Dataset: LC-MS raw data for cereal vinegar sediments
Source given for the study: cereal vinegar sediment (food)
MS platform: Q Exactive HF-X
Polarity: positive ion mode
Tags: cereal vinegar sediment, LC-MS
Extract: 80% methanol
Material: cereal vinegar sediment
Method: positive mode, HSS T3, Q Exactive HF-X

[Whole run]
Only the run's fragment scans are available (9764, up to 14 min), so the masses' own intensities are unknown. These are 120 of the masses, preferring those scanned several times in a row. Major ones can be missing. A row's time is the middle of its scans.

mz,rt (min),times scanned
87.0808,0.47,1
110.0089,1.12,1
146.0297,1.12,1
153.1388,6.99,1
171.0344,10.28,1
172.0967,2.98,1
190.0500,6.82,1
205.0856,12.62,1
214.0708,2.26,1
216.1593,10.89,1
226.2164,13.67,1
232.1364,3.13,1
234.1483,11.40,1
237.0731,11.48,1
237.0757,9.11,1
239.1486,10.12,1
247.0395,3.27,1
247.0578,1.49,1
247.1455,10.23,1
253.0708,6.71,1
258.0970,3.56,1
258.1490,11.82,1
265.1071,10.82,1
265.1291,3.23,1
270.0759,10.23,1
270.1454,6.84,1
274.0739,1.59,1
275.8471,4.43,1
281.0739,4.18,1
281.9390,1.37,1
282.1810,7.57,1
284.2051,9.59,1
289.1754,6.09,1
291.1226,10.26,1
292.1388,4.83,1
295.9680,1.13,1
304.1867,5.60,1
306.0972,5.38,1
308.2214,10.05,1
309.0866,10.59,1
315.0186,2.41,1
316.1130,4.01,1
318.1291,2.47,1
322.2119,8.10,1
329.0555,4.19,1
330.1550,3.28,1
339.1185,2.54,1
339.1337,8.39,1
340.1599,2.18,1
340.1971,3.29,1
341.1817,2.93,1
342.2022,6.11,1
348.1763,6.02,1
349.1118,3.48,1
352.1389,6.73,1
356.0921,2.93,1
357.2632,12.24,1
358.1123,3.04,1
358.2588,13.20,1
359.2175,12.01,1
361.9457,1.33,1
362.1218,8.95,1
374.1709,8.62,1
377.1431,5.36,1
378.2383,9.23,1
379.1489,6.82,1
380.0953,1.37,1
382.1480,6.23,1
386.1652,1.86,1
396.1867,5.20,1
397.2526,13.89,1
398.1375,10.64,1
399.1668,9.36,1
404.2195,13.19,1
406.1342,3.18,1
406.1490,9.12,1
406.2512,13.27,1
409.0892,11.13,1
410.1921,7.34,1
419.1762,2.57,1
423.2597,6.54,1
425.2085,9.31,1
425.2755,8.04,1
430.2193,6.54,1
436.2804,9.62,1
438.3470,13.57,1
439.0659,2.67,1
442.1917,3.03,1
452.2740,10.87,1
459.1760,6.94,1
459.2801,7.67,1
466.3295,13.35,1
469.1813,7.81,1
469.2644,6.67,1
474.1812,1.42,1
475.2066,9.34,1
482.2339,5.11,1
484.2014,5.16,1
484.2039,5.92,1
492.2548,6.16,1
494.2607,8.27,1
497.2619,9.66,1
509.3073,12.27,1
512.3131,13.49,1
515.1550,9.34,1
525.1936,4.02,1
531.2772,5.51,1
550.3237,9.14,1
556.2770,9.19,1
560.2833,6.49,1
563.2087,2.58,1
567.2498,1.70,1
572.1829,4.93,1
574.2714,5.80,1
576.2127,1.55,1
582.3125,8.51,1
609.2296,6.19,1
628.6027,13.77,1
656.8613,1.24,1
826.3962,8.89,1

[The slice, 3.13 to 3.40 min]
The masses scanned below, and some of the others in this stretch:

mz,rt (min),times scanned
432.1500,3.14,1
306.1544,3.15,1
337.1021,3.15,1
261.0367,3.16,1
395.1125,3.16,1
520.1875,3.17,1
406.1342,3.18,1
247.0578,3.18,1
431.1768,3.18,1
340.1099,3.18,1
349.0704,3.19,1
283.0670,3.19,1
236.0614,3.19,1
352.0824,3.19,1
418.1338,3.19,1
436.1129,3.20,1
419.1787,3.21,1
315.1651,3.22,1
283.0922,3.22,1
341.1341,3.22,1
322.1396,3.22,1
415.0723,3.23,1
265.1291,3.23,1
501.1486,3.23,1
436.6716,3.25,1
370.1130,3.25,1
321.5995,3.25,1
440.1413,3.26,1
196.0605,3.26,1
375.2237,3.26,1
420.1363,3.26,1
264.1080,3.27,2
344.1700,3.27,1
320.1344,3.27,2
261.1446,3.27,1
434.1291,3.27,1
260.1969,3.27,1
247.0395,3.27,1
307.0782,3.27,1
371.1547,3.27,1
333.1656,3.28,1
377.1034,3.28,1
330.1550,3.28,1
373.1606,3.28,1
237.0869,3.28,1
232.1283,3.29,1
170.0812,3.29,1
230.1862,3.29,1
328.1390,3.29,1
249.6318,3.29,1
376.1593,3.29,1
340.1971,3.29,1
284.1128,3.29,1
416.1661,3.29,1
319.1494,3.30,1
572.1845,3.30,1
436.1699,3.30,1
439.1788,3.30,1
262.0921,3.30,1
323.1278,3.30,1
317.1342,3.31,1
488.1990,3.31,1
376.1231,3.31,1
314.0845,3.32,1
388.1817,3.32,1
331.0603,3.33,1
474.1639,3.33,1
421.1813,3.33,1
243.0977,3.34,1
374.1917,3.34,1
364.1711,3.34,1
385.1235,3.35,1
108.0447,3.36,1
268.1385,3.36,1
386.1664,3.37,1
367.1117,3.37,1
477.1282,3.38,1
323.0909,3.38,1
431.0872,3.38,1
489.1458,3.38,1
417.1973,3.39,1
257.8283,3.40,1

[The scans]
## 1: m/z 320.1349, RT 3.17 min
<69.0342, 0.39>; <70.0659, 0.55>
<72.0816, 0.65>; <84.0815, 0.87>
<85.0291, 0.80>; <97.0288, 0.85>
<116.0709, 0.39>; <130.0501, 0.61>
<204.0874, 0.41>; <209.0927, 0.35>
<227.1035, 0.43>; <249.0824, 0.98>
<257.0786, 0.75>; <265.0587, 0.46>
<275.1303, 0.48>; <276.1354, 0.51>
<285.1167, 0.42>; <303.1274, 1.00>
Fragments with one fitting formula: 130.0501 C5H8NO3+, 116.0709 C5H10NO2+, 97.0288 C5H5O2+, 85.0291 C4H5O2+, 84.0815 C5H10N+, 72.0816 C4H10N+, 70.0659 C4H8N+, 69.0342 C4H5O+. Possible markers: 84.0815 (lysine or pipecolate immonium), 70.0659 (proline immonium).

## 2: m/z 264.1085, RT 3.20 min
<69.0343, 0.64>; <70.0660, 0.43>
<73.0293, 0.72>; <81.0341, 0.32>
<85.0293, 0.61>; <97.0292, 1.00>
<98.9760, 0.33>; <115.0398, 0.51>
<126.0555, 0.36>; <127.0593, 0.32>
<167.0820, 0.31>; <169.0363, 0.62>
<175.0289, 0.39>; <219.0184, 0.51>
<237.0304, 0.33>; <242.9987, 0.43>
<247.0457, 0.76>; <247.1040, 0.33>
Ion formula probably C10H18NO7+. This scan alone may not settle the call.
Annotated peaks: m/z 69.0343 C4H5O+; m/z 70.0660 C4H8N+; m/z 73.0293 C3H5O2+; m/z 81.0341 C5H5O+; m/z 85.0293 C4H5O2+; m/z 97.0292 C5H5O2+; m/z 115.0398 C5H7O3+; m/z 126.0555 C6H8NO2+

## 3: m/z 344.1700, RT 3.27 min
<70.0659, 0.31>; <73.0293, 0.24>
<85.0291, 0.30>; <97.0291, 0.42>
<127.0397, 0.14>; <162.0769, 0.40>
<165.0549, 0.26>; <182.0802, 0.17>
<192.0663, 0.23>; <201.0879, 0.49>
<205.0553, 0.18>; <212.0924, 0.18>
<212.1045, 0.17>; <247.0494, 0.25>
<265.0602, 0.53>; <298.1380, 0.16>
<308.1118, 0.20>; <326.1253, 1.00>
Fragments with one fitting formula: 162.0769 C6H12NO4+, 127.0397 C6H7O3+, 97.0291 C5H5O2+, 85.0291 C4H5O2+, 73.0293 C3H5O2+, 70.0659 C4H8N+. Possible markers: 70.0659 (proline immonium).

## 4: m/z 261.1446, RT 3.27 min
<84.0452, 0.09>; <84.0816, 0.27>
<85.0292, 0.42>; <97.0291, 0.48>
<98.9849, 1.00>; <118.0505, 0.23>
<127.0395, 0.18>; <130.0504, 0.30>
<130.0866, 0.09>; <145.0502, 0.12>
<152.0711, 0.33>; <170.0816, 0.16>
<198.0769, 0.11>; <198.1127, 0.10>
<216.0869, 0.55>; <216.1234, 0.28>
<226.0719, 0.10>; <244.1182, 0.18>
Ion formula probably C11H21N2O5+. Likely class: Carboxylic acids and derivatives.
Annotated peaks: m/z 84.0452 C4H6NO+; m/z 84.0816 C5H10N+; m/z 85.0292 C4H5O2+; m/z 97.0291 C5H5O2+; m/z 118.0505 C4H8NO3+; m/z 127.0395 C6H7O3+; m/z 130.0504 C5H8NO3+; m/z 130.0866 C6H12NO2+; m/z 145.0502 C6H9O4+; m/z 152.0711 C8H10NO2+; m/z 170.0816 C8H12NO3+ loss of C3H9NO2; m/z 198.0769 C9H12NO4+; m/z 198.1127 C10H16NO3+ loss of CH5NO2; m/z 216.0869 C9H14NO5+ loss of C2H7N; m/z 216.1234 C10H18NO4+ loss of CH3NO; m/z 244.1182 C11H18NO5+ loss of NH3

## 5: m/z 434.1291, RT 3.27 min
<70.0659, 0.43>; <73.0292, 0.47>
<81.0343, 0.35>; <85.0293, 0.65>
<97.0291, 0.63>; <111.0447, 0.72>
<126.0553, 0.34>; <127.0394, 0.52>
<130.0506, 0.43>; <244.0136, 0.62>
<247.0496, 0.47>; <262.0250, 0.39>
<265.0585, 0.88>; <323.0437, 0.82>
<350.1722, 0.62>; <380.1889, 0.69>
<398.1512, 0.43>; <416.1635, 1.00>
Ion formula probably C17H24NO12+.
Annotated peaks: m/z 73.0292 C3H5O2+; m/z 81.0343 C5H5O+; m/z 85.0293 C4H5O2+; m/z 97.0291 C5H5O2+; m/z 111.0447 C6H7O2+; m/z 127.0394 C6H7O3+; m/z 265.0585 C12H11NO6+•

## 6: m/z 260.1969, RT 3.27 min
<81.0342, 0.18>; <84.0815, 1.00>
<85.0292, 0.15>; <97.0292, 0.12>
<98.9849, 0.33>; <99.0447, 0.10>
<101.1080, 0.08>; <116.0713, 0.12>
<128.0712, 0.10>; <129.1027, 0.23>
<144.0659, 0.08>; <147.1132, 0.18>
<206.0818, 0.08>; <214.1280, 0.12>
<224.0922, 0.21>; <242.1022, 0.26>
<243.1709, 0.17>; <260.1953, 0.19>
Likely formula C12H25N3O3 ([M+H]+, ion C12H26N3O3+). Likely class: Carboxylic acids and derivatives.
Annotated peaks: m/z 81.0342 C5H5O+; m/z 84.0815 C5H10N+; m/z 85.0292 C4H5O2+; m/z 97.0292 C5H5O2+; m/z 99.0447 C5H7O2+; m/z 101.1080 C5H13N2+; m/z 116.0713 C5H10NO2+; m/z 128.0712 C6H10NO2+; m/z 129.1027 C6H13N2O+; m/z 144.0659 C6H10NO3+; m/z 147.1132 C6H15N2O2+; m/z 243.1709 C12H23N2O3+ loss of NH3; m/z 260.1953 C12H26N3O3+ (precursor)

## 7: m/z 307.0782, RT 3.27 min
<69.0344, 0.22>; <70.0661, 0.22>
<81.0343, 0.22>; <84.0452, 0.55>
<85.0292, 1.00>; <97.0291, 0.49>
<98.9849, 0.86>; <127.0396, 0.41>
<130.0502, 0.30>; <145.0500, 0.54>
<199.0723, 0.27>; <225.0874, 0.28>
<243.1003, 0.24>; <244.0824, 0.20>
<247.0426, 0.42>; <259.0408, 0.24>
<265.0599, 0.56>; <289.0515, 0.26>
Fragments with one fitting formula: 130.0502 C5H8NO3+, 127.0396 C6H7O3+, 97.0291 C5H5O2+, 85.0292 C4H5O2+, 84.0452 C4H6NO+, 81.0343 C5H5O+, 69.0344 C4H5O+. Possible markers: 84.0452 (glutamate or glutamine fragment).

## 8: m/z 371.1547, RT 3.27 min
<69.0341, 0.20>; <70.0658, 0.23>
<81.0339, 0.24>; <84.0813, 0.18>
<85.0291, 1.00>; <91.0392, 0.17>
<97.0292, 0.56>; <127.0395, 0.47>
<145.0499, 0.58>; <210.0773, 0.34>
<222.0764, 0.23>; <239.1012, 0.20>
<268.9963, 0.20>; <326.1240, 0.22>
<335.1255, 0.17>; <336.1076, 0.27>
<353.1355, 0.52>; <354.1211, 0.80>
Fragments with one fitting formula: 127.0395 C6H7O3+, 97.0292 C5H5O2+, 91.0392 C3H7O3+, 85.0291 C4H5O2+, 84.0813 C5H10N+, 81.0339 C5H5O+, 70.0658 C4H8N+, 69.0341 C4H5O+. Possible markers: 84.0813 (lysine or pipecolate immonium), 70.0658 (proline immonium).

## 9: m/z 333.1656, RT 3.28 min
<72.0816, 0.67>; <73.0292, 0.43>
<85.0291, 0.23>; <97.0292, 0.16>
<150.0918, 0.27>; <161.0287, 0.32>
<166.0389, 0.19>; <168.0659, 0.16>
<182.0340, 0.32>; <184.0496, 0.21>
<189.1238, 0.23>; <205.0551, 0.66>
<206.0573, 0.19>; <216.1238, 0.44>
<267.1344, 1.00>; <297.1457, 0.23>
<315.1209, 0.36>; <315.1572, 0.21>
Ion formula probably C14H25N2O7+.
Annotated peaks: m/z 72.0816 C4H10N+; m/z 73.0292 C3H5O2+; m/z 85.0291 C4H5O2+; m/z 97.0292 C5H5O2+; m/z 150.0918 C9H12NO+; m/z 166.0389 C7H6N2O3+•; m/z 168.0659 C8H10NO3+; m/z 182.0340 C7H6N2O4+•; m/z 184.0496 C7H8N2O4+•; m/z 189.1238 C8H17N2O3+; m/z 216.1238 C10H18NO4+; m/z 267.1344 C13H19N2O4+; m/z 297.1457 C14H21N2O5+ loss of 2 H2O; m/z 315.1572 C14H23N2O6+ loss of H2O

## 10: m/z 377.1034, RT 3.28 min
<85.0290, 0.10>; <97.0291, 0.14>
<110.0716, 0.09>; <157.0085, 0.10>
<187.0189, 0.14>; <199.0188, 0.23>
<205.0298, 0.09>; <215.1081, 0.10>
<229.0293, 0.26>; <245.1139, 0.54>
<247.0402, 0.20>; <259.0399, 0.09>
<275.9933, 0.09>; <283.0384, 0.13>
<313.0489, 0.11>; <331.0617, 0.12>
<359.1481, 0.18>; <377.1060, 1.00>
Fragments with one fitting formula: 110.0716 C5H8N3+, 97.0291 C5H5O2+, 85.0290 C4H5O2+. Possible markers: 110.0716 (histidine immonium).

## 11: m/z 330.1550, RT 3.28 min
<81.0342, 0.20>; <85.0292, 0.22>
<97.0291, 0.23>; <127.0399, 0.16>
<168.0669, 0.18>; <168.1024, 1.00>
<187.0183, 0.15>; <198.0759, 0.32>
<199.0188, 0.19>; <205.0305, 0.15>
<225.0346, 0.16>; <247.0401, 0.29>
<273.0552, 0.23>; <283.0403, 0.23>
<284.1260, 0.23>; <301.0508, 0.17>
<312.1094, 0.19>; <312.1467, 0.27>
Ion formula probably C15H24NO7+.
Annotated peaks: m/z 81.0342 C5H5O+; m/z 85.0292 C4H5O2+; m/z 97.0291 C5H5O2+; m/z 127.0399 C6H7O3+; m/z 168.0669 C8H10NO3+; m/z 168.1024 C9H14NO2+; m/z 284.1260 C14H20O6+•; m/z 312.1467 C15H22NO6+ loss of H2O

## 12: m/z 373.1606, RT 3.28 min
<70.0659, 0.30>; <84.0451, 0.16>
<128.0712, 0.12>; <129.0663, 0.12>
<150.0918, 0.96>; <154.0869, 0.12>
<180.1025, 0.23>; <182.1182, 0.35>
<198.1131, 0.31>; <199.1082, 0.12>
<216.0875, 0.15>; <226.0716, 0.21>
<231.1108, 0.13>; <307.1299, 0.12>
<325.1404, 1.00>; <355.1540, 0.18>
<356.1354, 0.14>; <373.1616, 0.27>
Ion formula probably C16H25N2O8+.
Annotated peaks: m/z 70.0659 C4H8N+; m/z 84.0451 C4H6NO+; m/z 128.0712 C6H10NO2+; m/z 129.0663 C5H9N2O2+; m/z 150.0918 C9H12NO+; m/z 154.0869 C8H12NO2+; m/z 180.1025 C10H14NO2+; m/z 182.1182 C10H16NO2+; m/z 198.1131 C10H16NO3+; m/z 199.1082 C9H15N2O3+; m/z 216.0875 C9H14NO5+; m/z 226.0716 C10H12NO5+; m/z 307.1299 C15H19N2O5+; m/z 325.1404 C15H21N2O6+ loss of CH4O2; m/z 356.1354 C16H22NO8+ loss of NH3; m/z 373.1616 C16H25N2O8+ (precursor)

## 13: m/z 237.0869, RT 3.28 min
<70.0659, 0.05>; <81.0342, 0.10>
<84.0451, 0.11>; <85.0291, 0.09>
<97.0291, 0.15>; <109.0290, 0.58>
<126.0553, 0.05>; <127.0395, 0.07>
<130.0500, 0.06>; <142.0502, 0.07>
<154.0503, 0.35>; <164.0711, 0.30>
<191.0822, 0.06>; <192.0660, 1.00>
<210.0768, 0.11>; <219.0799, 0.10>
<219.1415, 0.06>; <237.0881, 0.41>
Composition C11H13N2O4+; not identified further.
Annotated peaks: m/z 70.0659 C4H8N+; m/z 81.0342 C5H5O+; m/z 84.0451 C4H6NO+; m/z 85.0291 C4H5O2+; m/z 97.0291 C5H5O2+; m/z 109.0290 C6H5O2+; m/z 126.0553 C6H8NO2+; m/z 127.0395 C6H7O3+; m/z 130.0500 C5H8NO3+; m/z 142.0502 C6H8NO3+ loss of C5H5NO; m/z 154.0503 C7H8NO3+ loss of C4H5NO; m/z 164.0711 C9H10NO2+ loss of C2H3NO2; m/z 191.0822 C10H11N2O2+ loss of CH2O2; m/z 192.0660 C10H10NO3+ loss of CH3NO; m/z 210.0768 C10H12NO4+ loss of HCN; m/z 237.0881 C11H13N2O4+ (precursor)

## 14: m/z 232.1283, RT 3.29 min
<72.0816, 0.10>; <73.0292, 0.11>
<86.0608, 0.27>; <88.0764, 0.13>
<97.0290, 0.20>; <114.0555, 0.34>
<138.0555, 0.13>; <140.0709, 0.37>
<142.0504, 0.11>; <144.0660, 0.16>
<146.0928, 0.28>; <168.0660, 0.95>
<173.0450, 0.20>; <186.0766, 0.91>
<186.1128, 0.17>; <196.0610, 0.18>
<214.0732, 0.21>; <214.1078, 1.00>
Fragments with one fitting formula: 146.0928 C5H12N3O2+, 144.0660 C6H10NO3+, 142.0504 C6H8NO3+, 140.0709 C7H10NO2+, 114.0555 C5H8NO2+, 97.0290 C5H5O2+, 88.0764 C4H10NO+, 86.0608 C4H8NO+, 73.0292 C3H5O2+, 72.0816 C4H10N+.

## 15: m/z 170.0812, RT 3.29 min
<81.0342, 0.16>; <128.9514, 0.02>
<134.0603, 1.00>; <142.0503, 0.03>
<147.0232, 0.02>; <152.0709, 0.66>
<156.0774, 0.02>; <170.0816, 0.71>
Composition C8H12NO3+; not identified further. Likely class: Pyridines and derivatives.
Annotated peaks: m/z 81.0342 C5H5O+ loss of C3H7NO2; m/z 134.0603 C8H8NO+ loss of 2 H2O; m/z 152.0709 C8H10NO2+ loss of H2O; m/z 170.0816 C8H12NO3+ (precursor)

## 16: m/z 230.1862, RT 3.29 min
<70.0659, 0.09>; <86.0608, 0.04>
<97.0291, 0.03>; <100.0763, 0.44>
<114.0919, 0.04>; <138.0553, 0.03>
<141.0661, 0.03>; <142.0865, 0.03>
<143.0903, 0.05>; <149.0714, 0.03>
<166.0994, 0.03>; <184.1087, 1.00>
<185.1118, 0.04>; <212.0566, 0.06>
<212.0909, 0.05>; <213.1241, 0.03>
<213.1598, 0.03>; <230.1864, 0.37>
Ion formula probably C11H24N3O2+.

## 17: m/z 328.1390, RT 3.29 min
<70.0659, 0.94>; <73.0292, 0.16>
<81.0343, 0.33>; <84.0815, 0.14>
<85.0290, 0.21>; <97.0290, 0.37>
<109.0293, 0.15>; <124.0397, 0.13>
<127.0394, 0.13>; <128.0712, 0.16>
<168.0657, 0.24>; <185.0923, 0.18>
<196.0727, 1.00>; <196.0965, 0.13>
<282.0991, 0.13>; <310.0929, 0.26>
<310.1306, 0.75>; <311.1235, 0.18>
Mass differences fit H2O to 310.1306, C2H6O to 282.0991. Fragments with one fitting formula: 128.0712 C6H10NO2+, 127.0394 C6H7O3+, 124.0397 C6H6NO2+, 109.0293 C6H5O2+, 97.0290 C5H5O2+, 85.0290 C4H5O2+, 84.0815 C5H10N+, 81.0343 C5H5O+, 73.0292 C3H5O2+, 70.0659 C4H8N+. Possible markers: 70.0659 (proline immonium).

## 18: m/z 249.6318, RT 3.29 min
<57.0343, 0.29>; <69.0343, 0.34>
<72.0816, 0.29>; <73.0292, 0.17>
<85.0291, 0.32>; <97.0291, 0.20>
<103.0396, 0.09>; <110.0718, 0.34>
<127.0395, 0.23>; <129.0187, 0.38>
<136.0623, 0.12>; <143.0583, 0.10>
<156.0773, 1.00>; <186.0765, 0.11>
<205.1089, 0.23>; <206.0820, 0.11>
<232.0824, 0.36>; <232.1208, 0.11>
No confident match or formula.

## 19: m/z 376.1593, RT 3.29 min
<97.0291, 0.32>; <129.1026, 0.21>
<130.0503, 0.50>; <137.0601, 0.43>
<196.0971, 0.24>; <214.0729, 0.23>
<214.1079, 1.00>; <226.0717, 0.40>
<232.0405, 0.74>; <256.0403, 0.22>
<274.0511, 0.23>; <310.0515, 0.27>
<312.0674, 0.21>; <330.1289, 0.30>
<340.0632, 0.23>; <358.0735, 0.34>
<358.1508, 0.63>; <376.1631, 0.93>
Likely formula C16H25NO9 ([M+H]+, ion C16H26NO9+).
Annotated peaks: m/z 97.0291 C5H5O2+; m/z 130.0503 C5H8NO3+; m/z 137.0601 C8H9O2+; m/z 196.0971 C10H14NO3+; m/z 214.0729 C9H12NO5+; m/z 214.1079 C10H16NO4+; m/z 226.0717 C10H12NO5+; m/z 358.1508 C16H24NO8+ loss of H2O; m/z 376.1631 C16H26NO9+ (precursor)

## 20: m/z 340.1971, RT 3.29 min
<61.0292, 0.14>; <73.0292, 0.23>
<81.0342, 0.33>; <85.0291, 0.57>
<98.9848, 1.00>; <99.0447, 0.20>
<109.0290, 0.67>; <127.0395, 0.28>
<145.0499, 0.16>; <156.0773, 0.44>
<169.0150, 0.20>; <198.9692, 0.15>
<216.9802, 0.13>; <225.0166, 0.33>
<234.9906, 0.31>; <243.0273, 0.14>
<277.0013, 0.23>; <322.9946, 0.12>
Fragments with one fitting formula: 156.0773 C6H10N3O2+, 127.0395 C6H7O3+, 109.0290 C6H5O2+, 99.0447 C5H7O2+, 85.0291 C4H5O2+, 81.0342 C5H5O+, 73.0292 C3H5O2+, 61.0292 C2H5O2+.

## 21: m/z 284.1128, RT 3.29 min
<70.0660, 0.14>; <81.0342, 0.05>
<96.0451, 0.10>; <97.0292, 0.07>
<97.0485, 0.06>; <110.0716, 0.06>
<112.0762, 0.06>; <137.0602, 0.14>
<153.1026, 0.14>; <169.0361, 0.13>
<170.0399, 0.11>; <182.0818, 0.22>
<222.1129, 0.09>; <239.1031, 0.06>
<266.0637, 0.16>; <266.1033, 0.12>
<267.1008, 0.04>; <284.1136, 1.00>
Ion formula probably C13H18NO6+. This scan alone may not settle the call.
Annotated peaks: m/z 70.0660 C4H8N+; m/z 81.0342 C5H5O+; m/z 96.0451 C5H6NO+; m/z 97.0292 C5H5O2+; m/z 112.0762 C6H10NO+; m/z 137.0602 C8H9O2+; m/z 182.0818 C9H12NO3+; m/z 222.1129 C12H16NO3+ loss of CH2O3; m/z 266.1033 C13H16NO5+ loss of H2O; m/z 284.1136 C13H18NO6+ (precursor)

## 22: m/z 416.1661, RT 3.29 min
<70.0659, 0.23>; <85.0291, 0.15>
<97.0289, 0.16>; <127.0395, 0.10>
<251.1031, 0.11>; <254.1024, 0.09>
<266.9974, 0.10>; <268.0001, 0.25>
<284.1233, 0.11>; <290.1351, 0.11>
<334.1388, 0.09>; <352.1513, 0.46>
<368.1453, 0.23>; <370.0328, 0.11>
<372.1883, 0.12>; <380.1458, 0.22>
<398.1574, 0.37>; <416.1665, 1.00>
Mass differences fit H2O to 398.1574, CH2O2 + H2O to 352.1513. Fragments with one fitting formula: 127.0395 C6H7O3+, 97.0289 C5H5O2+, 85.0291 C4H5O2+, 70.0659 C4H8N+. Possible markers: 70.0659 (proline immonium).

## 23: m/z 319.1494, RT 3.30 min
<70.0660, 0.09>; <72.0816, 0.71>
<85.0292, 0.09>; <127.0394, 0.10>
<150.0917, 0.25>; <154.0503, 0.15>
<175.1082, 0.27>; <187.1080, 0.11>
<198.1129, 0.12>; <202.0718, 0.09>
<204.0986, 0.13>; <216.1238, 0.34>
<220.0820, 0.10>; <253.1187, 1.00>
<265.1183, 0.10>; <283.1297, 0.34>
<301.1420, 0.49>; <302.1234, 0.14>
Mass differences fit NH3 to 302.1234, 2 H2O to 283.1297, C5H8O4 to 187.1080. Fragments with one fitting formula: 154.0503 C7H8NO3+, 150.0917 C9H12NO+, 127.0394 C6H7O3+, 85.0292 C4H5O2+, 72.0816 C4H10N+, 70.0660 C4H8N+.

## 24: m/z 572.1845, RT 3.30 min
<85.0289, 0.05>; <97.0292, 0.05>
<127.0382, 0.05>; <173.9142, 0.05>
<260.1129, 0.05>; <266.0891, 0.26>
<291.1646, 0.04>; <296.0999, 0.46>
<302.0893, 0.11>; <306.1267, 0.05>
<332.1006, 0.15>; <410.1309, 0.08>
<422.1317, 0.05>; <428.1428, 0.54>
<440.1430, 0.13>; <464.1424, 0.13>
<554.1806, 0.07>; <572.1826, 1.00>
Fragments with one fitting formula: 97.0292 C5H5O2+, 85.0289 C4H5O2+. Ranked ion formulas (unconfirmed): C31H30N3O6S+, score 0.13.

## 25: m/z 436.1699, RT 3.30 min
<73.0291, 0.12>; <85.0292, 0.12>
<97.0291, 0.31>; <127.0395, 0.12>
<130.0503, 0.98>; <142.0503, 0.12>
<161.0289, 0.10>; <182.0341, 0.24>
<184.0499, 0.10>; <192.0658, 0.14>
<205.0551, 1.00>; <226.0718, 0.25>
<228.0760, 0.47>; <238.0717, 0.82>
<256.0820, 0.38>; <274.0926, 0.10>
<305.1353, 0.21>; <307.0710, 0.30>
Fragments with one fitting formula: 142.0503 C6H8NO3+, 130.0503 C5H8NO3+, 127.0395 C6H7O3+, 97.0291 C5H5O2+, 85.0292 C4H5O2+, 73.0291 C3H5O2+.

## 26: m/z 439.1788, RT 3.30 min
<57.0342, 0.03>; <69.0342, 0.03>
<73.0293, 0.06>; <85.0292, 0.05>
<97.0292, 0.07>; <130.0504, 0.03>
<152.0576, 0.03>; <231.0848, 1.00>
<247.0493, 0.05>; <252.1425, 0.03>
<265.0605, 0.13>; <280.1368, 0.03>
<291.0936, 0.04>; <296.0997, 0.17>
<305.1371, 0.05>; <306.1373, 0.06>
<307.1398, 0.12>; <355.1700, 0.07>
Fragments with one fitting formula: 97.0292 C5H5O2+, 85.0292 C4H5O2+, 73.0293 C3H5O2+.

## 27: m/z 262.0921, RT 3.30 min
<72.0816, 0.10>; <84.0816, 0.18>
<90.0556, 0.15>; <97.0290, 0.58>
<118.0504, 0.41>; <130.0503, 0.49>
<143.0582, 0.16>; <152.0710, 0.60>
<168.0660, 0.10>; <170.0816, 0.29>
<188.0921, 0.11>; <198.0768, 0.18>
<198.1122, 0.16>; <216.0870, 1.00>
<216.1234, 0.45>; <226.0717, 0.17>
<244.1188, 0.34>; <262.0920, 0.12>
Composition C10H16NO7+; not identified further.
Annotated peaks: m/z 72.0816 C4H10N+; m/z 84.0816 C5H10N+; m/z 90.0556 C3H8NO2+; m/z 97.0290 C5H5O2+; m/z 118.0504 C4H8NO3+; m/z 130.0503 C5H8NO3+; m/z 152.0710 C8H10NO2+; m/z 168.0660 C8H10NO3+ loss of C2H6O4; m/z 170.0816 C8H12NO3+ loss of C2H4O4; m/z 188.0921 C8H14NO4+ loss of C2H2O3; m/z 198.0768 C9H12NO4+ loss of CH2O2 + H2O; m/z 216.0870 C9H14NO5+ loss of CH2O2; m/z 226.0717 C10H12NO5+ loss of 2 H2O; m/z 262.0920 C10H16NO7+ (precursor)

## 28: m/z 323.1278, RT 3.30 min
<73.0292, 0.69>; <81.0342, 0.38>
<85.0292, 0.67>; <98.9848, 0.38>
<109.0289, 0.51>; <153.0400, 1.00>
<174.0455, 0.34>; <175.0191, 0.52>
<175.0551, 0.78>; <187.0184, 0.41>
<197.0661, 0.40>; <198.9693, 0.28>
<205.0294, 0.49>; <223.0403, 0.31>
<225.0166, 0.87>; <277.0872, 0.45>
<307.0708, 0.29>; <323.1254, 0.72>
Mass differences fit C2H6O to 277.0872. Fragments with one fitting formula: 109.0289 C6H5O2+, 85.0292 C4H5O2+, 81.0342 C5H5O+, 73.0292 C3H5O2+.

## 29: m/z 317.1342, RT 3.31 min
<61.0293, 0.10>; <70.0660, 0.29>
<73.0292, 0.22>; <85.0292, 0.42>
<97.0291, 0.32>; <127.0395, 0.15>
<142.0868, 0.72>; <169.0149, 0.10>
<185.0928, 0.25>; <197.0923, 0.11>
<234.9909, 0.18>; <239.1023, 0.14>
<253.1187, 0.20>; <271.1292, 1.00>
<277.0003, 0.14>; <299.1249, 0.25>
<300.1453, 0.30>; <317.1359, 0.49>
Composition C13H21N2O7+; not identified further.
Annotated peaks: m/z 61.0293 C2H5O2+; m/z 70.0660 C4H8N+; m/z 73.0292 C3H5O2+; m/z 85.0292 C4H5O2+; m/z 97.0291 C5H5O2+; m/z 127.0395 C6H7O3+; m/z 142.0868 C7H12NO2+; m/z 185.0928 C8H13N2O3+; m/z 197.0923 C9H13N2O3+; m/z 253.1187 C12H17N2O4+ loss of CH2O2 + H2O; m/z 271.1292 C12H19N2O5+ loss of CH2O2; m/z 299.1249 C13H19N2O6+ loss of H2O; m/z 317.1359 C13H21N2O7+ (precursor)

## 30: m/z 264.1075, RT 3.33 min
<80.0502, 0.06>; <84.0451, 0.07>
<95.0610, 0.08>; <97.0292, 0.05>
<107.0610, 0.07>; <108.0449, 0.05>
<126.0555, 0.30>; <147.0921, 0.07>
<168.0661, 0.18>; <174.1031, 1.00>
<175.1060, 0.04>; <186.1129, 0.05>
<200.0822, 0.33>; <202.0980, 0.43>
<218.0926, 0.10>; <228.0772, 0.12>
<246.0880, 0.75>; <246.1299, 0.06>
Ion formula probably C10H18NO7+. This scan alone may not settle the call. Much of the strong signal is not assigned to this ion.

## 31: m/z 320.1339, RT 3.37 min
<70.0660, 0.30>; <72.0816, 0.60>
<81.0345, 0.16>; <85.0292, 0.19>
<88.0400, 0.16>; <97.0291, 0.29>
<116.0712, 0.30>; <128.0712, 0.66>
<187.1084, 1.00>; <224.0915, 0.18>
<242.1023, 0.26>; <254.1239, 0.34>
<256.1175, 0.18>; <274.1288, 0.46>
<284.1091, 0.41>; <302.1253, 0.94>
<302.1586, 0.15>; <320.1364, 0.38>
Likely formula C13H21NO8 ([M+H]+, ion C13H22NO8+). Likely class: Carboxylic acids and derivatives.
Annotated peaks: m/z 70.0660 C4H8N+; m/z 72.0816 C4H10N+; m/z 81.0345 C5H5O+; m/z 85.0292 C4H5O2+; m/z 88.0400 C3H6NO2+; m/z 97.0291 C5H5O2+; m/z 116.0712 C5H10NO2+; m/z 128.0712 C6H10NO2+; m/z 254.1239 C9H20NO7+ loss of C4H2O; m/z 274.1288 C12H20NO6+ loss of CH2O2; m/z 302.1253 C13H20NO7+ loss of H2O; m/z 320.1364 C13H22NO8+ (precursor)

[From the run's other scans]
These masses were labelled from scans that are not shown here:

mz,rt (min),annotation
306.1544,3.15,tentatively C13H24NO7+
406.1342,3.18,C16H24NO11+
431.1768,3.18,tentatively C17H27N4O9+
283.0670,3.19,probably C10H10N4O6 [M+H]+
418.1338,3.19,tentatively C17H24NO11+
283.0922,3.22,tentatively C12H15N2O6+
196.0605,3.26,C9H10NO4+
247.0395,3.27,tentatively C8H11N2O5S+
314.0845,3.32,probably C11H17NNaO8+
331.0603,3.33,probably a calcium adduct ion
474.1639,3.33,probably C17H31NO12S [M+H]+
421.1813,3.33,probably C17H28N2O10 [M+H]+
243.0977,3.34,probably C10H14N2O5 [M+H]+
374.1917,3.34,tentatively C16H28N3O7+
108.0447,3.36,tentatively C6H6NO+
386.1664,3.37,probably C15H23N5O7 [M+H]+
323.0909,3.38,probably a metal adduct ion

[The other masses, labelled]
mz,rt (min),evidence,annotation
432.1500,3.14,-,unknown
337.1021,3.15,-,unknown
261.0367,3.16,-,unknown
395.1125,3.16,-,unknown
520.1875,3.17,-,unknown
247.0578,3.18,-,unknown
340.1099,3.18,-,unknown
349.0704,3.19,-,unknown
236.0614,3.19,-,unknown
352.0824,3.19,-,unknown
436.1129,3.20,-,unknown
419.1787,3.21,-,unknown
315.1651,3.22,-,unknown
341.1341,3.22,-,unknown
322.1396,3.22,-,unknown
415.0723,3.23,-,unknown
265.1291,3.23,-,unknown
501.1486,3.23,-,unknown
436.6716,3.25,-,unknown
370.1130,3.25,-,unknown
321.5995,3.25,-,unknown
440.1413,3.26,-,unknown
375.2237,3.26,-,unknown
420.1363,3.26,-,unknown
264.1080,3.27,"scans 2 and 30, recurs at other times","tentatively C10H18NO7+ (perhaps background, or a peak's tail)"
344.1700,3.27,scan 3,unknown
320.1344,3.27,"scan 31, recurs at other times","probably C13H21NO8 [M+H]+ (perhaps background, or a peak's tail)"
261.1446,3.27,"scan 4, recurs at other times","tentatively C11H21N2O5+ (perhaps background, or a peak's tail)"
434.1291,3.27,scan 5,tentatively C17H24NO12+
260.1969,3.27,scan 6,probably C12H25N3O3 [M+H]+
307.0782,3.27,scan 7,unknown
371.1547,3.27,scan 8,unknown
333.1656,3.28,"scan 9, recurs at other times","tentatively C14H25N2O7+ (perhaps background, or a peak's tail)"
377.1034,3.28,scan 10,unknown
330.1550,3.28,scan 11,tentatively C15H24NO7+
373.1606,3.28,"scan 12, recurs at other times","tentatively C16H25N2O8+ (perhaps background, or a peak's tail)"
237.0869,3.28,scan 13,C11H13N2O4+
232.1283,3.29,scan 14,unknown
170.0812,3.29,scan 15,C8H12NO3+
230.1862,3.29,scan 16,tentatively C11H24N3O2+
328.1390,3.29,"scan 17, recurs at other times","unknown (perhaps background, or a peak's tail)"
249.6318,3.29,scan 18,unknown
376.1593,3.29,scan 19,probably C16H25NO9 [M+H]+
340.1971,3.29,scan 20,unknown
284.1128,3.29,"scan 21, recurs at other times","tentatively C13H18NO6+ (perhaps background, or a peak's tail)"
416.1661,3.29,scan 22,unknown
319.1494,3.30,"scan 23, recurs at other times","unknown (perhaps background, or a peak's tail)"
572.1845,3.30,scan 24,unknown
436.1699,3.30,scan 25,unknown
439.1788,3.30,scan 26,unknown
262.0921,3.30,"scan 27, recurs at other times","C10H16NO7+ (perhaps background, or a peak's tail)"
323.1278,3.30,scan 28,unknown
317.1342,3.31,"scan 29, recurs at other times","C13H21N2O7+ (perhaps background, or a peak's tail)"
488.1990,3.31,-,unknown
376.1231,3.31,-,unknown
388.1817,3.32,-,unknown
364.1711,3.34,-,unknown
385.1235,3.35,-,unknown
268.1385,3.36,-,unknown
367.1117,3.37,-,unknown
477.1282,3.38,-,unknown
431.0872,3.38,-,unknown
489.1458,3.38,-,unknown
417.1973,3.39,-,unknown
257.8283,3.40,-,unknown